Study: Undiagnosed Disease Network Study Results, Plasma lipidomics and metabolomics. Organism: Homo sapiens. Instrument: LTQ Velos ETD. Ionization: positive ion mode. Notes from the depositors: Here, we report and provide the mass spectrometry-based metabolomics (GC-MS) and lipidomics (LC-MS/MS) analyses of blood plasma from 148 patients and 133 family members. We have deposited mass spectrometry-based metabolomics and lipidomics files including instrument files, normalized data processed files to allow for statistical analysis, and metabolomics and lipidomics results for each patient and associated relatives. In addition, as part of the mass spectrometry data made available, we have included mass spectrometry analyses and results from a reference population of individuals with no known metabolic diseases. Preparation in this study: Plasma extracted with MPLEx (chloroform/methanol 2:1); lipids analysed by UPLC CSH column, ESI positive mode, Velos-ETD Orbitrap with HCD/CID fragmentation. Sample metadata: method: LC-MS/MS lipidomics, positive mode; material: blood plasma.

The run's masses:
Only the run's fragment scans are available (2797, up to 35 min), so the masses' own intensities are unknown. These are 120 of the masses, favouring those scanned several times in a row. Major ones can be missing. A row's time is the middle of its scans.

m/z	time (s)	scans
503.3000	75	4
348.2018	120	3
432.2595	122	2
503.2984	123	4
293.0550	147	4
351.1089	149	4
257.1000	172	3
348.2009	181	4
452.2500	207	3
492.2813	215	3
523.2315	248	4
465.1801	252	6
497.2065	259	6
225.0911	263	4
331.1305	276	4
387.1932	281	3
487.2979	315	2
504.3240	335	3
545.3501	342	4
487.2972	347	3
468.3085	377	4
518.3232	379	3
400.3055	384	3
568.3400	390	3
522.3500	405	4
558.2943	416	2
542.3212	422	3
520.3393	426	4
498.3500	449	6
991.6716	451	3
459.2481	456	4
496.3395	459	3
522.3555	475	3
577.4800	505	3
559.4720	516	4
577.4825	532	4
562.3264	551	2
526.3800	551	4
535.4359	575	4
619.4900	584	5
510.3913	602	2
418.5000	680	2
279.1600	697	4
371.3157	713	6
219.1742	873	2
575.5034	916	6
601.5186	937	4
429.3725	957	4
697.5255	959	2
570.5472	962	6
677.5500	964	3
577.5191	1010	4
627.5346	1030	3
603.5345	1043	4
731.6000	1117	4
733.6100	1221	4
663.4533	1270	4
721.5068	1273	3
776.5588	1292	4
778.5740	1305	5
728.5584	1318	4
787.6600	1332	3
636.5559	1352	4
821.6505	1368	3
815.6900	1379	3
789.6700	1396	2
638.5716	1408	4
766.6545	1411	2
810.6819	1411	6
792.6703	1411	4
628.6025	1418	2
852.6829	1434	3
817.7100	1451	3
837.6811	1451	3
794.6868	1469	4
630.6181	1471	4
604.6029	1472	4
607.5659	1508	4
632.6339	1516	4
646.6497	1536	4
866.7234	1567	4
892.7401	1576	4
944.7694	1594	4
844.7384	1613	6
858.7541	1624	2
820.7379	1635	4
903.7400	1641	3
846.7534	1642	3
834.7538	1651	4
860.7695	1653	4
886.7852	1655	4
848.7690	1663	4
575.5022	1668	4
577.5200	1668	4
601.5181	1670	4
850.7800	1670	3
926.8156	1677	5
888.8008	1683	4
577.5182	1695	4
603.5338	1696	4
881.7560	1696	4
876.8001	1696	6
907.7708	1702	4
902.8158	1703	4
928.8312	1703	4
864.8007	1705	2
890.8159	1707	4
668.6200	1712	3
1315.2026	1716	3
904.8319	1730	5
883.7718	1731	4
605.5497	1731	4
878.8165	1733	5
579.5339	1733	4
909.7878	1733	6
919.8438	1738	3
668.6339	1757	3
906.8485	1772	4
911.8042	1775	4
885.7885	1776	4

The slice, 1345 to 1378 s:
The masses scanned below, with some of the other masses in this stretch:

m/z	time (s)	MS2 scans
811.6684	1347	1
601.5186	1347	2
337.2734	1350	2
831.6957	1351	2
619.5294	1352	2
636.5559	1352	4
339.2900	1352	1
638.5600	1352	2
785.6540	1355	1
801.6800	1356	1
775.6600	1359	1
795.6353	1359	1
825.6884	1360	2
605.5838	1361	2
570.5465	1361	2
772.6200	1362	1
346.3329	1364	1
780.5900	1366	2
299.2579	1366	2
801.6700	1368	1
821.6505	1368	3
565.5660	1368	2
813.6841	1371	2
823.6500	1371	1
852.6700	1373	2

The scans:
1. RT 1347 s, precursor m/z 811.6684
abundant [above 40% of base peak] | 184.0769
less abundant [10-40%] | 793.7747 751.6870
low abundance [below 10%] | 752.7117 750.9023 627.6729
Ion C47H92N2O6P+, likely [M+H]+ of C47H91N2O6P; structure open. Confidence 0.78. Likely class: Sphingolipids. A better scan would help confirm this.

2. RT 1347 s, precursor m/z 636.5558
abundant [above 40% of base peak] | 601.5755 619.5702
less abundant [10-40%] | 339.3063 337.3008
Ion formula probably C39H74NO5+. A better scan would help confirm this. Much of the strong signal is not assigned to this ion.

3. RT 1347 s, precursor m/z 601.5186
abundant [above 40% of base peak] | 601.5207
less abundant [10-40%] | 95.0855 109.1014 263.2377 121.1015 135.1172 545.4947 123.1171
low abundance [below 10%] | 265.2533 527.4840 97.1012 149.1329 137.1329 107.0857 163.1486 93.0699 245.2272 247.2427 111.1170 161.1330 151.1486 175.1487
Ion formula probably C39H69O4+. Confidence 0.85.
Fragment ions:
601.5207 C39H69O4+ precursor
545.4947 C36H65O3+ loss of C3H4O
527.4840 C36H63O2+ loss of C3H6O2
265.2533 C18H33O+
263.2377 C18H31O+
247.2427 C18H31+
245.2272 C18H29+
175.1487 C13H19+
163.1486 C12H19+
161.1330 C12H17+
151.1486 C11H19+
149.1329 C11H17+
137.1329 C10H17+
135.1172 C10H15+
123.1171 C9H15+
121.1015 C9H13+
111.1170 C8H15+
109.1014 C8H13+
107.0857 C8H11+
97.1012 C7H13+
95.0855 C7H11+
93.0699 C7H9+

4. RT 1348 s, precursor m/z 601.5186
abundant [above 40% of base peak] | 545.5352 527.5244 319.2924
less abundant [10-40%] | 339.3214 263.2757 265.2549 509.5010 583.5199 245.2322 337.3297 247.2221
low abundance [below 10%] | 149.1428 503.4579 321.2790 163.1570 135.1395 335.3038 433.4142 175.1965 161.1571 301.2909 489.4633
Ion formula probably C39H69O4+. Much of the strong signal is not assigned to this ion.

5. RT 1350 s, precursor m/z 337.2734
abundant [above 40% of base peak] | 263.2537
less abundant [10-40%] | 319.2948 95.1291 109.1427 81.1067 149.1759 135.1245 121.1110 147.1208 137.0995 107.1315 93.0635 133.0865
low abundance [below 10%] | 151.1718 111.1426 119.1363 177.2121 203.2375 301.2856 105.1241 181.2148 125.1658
Ion formula probably C21H37O3+. A better scan would help confirm this. Much of the strong signal is not assigned to this ion.

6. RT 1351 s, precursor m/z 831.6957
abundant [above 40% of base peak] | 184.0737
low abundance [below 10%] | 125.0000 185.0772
Ion C47H96N2O7P+, likely [M+H]+ of C47H95N2O7P; structure open. Confidence 0.85.
Fragment ions:
184.0737 C5H15NO4P+

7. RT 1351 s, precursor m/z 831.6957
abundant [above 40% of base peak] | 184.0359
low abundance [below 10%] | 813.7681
Ion formula probably C47H96N2O7P+. A better scan would help confirm this.

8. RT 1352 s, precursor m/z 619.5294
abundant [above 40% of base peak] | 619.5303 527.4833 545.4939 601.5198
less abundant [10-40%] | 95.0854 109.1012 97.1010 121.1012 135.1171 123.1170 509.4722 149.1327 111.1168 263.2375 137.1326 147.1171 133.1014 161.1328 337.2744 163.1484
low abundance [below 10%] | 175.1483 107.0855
Ion C39H71O5+, likely [M+H]+ of C39H70O5; structure open. Confidence 0.85.
Fragment ions:
619.5303 C39H71O5+ precursor
601.5198 C39H69O4+ loss of H2O
545.4939 C36H65O3+ loss of C3H6O2
527.4833 C36H63O2+ loss of C3H8O3
509.4722 C36H61O+
337.2744 C21H37O3+
263.2375 C18H31O+
175.1483 C13H19+
163.1484 C12H19+
161.1328 C12H17+
149.1327 C11H17+
147.1171 C11H15+
137.1326 C10H17+
135.1171 C10H15+
133.1014 C10H13+
123.1170 C9H15+
121.1012 C9H13+
111.1168 C8H15+
109.1012 C8H13+
107.0855 C8H11+
97.1010 C7H13+
95.0854 C7H11+

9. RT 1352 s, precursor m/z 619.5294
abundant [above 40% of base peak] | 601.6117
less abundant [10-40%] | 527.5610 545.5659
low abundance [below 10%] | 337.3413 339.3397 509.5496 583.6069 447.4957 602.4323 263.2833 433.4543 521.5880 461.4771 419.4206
Reads as inorganic or metal-containing ion. Confidence 0.80.

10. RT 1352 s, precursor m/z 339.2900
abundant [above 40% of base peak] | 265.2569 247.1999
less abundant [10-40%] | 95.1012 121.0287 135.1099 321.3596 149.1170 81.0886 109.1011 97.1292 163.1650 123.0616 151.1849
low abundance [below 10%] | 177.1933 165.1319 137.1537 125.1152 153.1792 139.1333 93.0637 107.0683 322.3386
Ion formula probably C21H39O3+. A better scan would help confirm this. Much of the strong signal is not assigned to this ion.

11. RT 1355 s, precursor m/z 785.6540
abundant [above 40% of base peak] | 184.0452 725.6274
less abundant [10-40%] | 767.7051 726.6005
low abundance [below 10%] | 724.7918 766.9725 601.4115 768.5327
Ion formula C45H90N2O6P+; adduct and structure open. A better scan would help confirm this.

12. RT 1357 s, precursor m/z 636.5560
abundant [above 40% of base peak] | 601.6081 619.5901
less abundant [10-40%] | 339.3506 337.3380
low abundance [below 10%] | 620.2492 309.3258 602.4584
Elutes with scan 8, and the two masses fit one molecule, C39H70O5, as [M+H]+ there and [M+NH4]+ here. The ion is then C39H74NO5+.

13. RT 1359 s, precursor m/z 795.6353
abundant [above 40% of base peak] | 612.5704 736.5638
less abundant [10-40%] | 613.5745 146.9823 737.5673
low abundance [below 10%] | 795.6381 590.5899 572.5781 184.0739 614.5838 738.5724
Ion C44H89N2NaO6P+, likely [M+Na]+ of C44H89N2O6P; structure open. Confidence 0.78. Likely class: Sphingolipids.
Fragment ions:
795.6381 C44H89N2NaO6P+ precursor
736.5638 C41H80NNaO6P+ loss of C3H9N
146.9823 C2H5NaO4P+

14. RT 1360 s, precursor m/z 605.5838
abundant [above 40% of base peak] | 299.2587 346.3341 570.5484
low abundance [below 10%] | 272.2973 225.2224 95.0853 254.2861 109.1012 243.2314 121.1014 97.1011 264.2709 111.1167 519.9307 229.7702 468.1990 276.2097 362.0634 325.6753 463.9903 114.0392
Reads as inorganic or metal-containing ion. A better scan would help confirm this. Confidence 0.78.

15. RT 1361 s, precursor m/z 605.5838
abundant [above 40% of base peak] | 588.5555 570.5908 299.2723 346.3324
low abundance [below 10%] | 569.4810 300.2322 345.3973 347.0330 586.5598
Reads as inorganic or metal-containing ion. A better scan would help confirm this. Confidence 0.78.

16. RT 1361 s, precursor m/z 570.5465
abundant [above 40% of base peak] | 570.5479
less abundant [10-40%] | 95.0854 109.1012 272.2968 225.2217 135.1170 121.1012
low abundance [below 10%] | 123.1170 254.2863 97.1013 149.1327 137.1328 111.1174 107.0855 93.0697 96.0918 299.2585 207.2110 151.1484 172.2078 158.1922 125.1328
Small ions: 151.1484 C11H19+, 149.1327 C11H17+, 137.1328 C10H17+, 135.1170 C10H15+, 125.1328 C9H17+, 123.1170 C9H15+, 121.1012 C9H13+, 111.1174 C8H15+, 109.1012 C8H13+, 107.0855 C8H11+, 97.1013 C7H13+, 95.0854 C7H11+, 93.0697 C7H9+. Formula: undetermined. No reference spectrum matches.

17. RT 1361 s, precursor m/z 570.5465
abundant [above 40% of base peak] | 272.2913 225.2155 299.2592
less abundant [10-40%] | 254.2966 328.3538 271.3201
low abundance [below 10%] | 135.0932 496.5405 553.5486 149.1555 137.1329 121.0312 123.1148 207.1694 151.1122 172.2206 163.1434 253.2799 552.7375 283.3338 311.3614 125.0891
Ion formula probably C35H72NO4+.

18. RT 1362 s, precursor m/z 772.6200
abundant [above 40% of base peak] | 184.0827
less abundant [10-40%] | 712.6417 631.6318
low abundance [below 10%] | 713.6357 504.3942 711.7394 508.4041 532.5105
Ion formula probably C44H87NO7P+.

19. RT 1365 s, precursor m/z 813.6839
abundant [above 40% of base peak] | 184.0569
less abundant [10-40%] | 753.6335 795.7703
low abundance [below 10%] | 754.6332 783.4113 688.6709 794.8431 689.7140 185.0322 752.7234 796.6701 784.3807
Ion formula probably C47H94N2O6P+. A better scan would help confirm this. Much of the strong signal is not assigned to this ion.

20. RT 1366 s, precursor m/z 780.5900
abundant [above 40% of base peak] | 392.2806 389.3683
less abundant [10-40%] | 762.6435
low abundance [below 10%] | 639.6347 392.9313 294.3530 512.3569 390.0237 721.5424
Ion formula probably C45H83NO7P+.
Fragment ions:
392.2806 C23H38NO4+

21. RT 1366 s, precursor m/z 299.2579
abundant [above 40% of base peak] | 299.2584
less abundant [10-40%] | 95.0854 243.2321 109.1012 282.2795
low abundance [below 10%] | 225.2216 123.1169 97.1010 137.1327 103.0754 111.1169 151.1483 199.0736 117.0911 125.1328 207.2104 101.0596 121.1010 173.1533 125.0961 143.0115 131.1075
A weak lead: MG 15:0, C18H36O4, [M+H-H2O]+. Confidence 0.64.
Fragment ions:
299.2584 C18H35O3+ precursor
243.2321 C15H31O2+ loss of C3H4O
225.2216 C15H29O+ loss of C3H6O2
207.2104 C15H27+ loss of C3H8O3
173.1533 C10H21O2+
151.1483 C11H19+
137.1327 C10H17+
125.1328 C9H17+
125.0961 C8H13O+
123.1169 C9H15+
121.1010 C9H13+
117.0911 C6H13O2+
111.1169 C8H15+
109.1012 C8H13+
103.0754 C5H11O2+
101.0596 C5H9O2+
97.1010 C7H13+
95.0854 C7H11+

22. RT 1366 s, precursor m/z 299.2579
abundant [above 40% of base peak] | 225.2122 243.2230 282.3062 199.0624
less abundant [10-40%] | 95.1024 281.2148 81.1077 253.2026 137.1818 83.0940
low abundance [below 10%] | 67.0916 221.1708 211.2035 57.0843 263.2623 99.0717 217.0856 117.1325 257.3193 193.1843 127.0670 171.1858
Ion formula probably C18H35O3+. A better scan would help confirm this. Much of the strong signal is not assigned to this ion.

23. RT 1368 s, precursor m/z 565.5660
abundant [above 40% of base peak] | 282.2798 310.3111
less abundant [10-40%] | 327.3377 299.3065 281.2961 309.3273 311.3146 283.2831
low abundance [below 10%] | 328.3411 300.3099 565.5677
Likely N-[2-(hexadecanoylamino)ethyl]octadecanamide, CCCCCCCCCCCCCCCCCC(=O)NCCNC(=O)CCCCCCCCCCCCCCC or a close isomer (C36H72N2O2, [M+H]+). Confidence 0.73. Likely class: Fatty Acyls.
Fragment ions:
565.5677 C36H73N2O2+ precursor
327.3377 C20H43N2O+
310.3111 C20H40NO+
309.3273 C20H41N2+
299.3065 C18H39N2O+
282.2798 C18H36NO+
281.2961 C18H37N2+

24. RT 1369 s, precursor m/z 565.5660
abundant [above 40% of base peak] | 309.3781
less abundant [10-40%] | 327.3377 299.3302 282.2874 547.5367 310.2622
Ion formula C36H73N2O2+; adduct and structure open. A better scan would help confirm this. Much of the strong signal is not assigned to this ion.

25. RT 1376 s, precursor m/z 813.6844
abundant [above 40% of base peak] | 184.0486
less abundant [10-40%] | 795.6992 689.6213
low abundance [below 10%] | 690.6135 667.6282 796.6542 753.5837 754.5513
Ion formula probably C47H94N2O6P+. A better scan would help confirm this.

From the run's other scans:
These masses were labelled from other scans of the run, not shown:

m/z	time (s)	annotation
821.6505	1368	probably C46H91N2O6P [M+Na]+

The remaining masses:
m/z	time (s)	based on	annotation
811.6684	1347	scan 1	probably C47H91N2O6P [M+H]+
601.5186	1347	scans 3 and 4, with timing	probably [M+H-H2O]+ of the molecule that gives 619.5294 (C39H70O5)
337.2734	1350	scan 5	tentatively C21H37O3+ (the spectrum may be mixed)
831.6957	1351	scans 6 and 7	probably C47H95N2O7P [M+H]+
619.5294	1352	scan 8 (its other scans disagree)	probably C39H70O5 [M+H]+
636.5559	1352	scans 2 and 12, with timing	probably [M+NH4]+ of the molecule that gives 619.5294 (C39H70O5)
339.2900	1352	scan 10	tentatively C21H39O3+ (the spectrum may be mixed)
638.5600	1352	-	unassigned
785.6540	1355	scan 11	probably C45H90N2O6P+
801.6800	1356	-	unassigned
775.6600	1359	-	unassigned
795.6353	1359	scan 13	probably C44H89N2O6P [M+Na]+
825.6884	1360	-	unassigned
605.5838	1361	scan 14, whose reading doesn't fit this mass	unassigned
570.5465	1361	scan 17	tentatively C35H72NO4+
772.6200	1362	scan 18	tentatively C44H87NO7P+
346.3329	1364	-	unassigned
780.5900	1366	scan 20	tentatively C45H83NO7P+
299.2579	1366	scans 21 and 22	tentatively MG 15:0, C18H36O4 [M+H-H2O]+
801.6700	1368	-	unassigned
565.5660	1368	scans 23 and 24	likely N-[2-(hexadecanoylamino)ethyl]octadecanamide or an isomer, C36H72N2O2 [M+H]+, usually a lab contaminant
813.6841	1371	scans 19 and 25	tentatively C47H94N2O6P+ (the spectrum may be mixed)
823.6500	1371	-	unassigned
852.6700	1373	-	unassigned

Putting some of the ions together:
- At 1352 s, 3 masses probably come from one molecule, C39H70O5: 619.5294 [M+H]+, 636.5559 [M+NH4]+ and 601.5186 [M+H-H2O]+.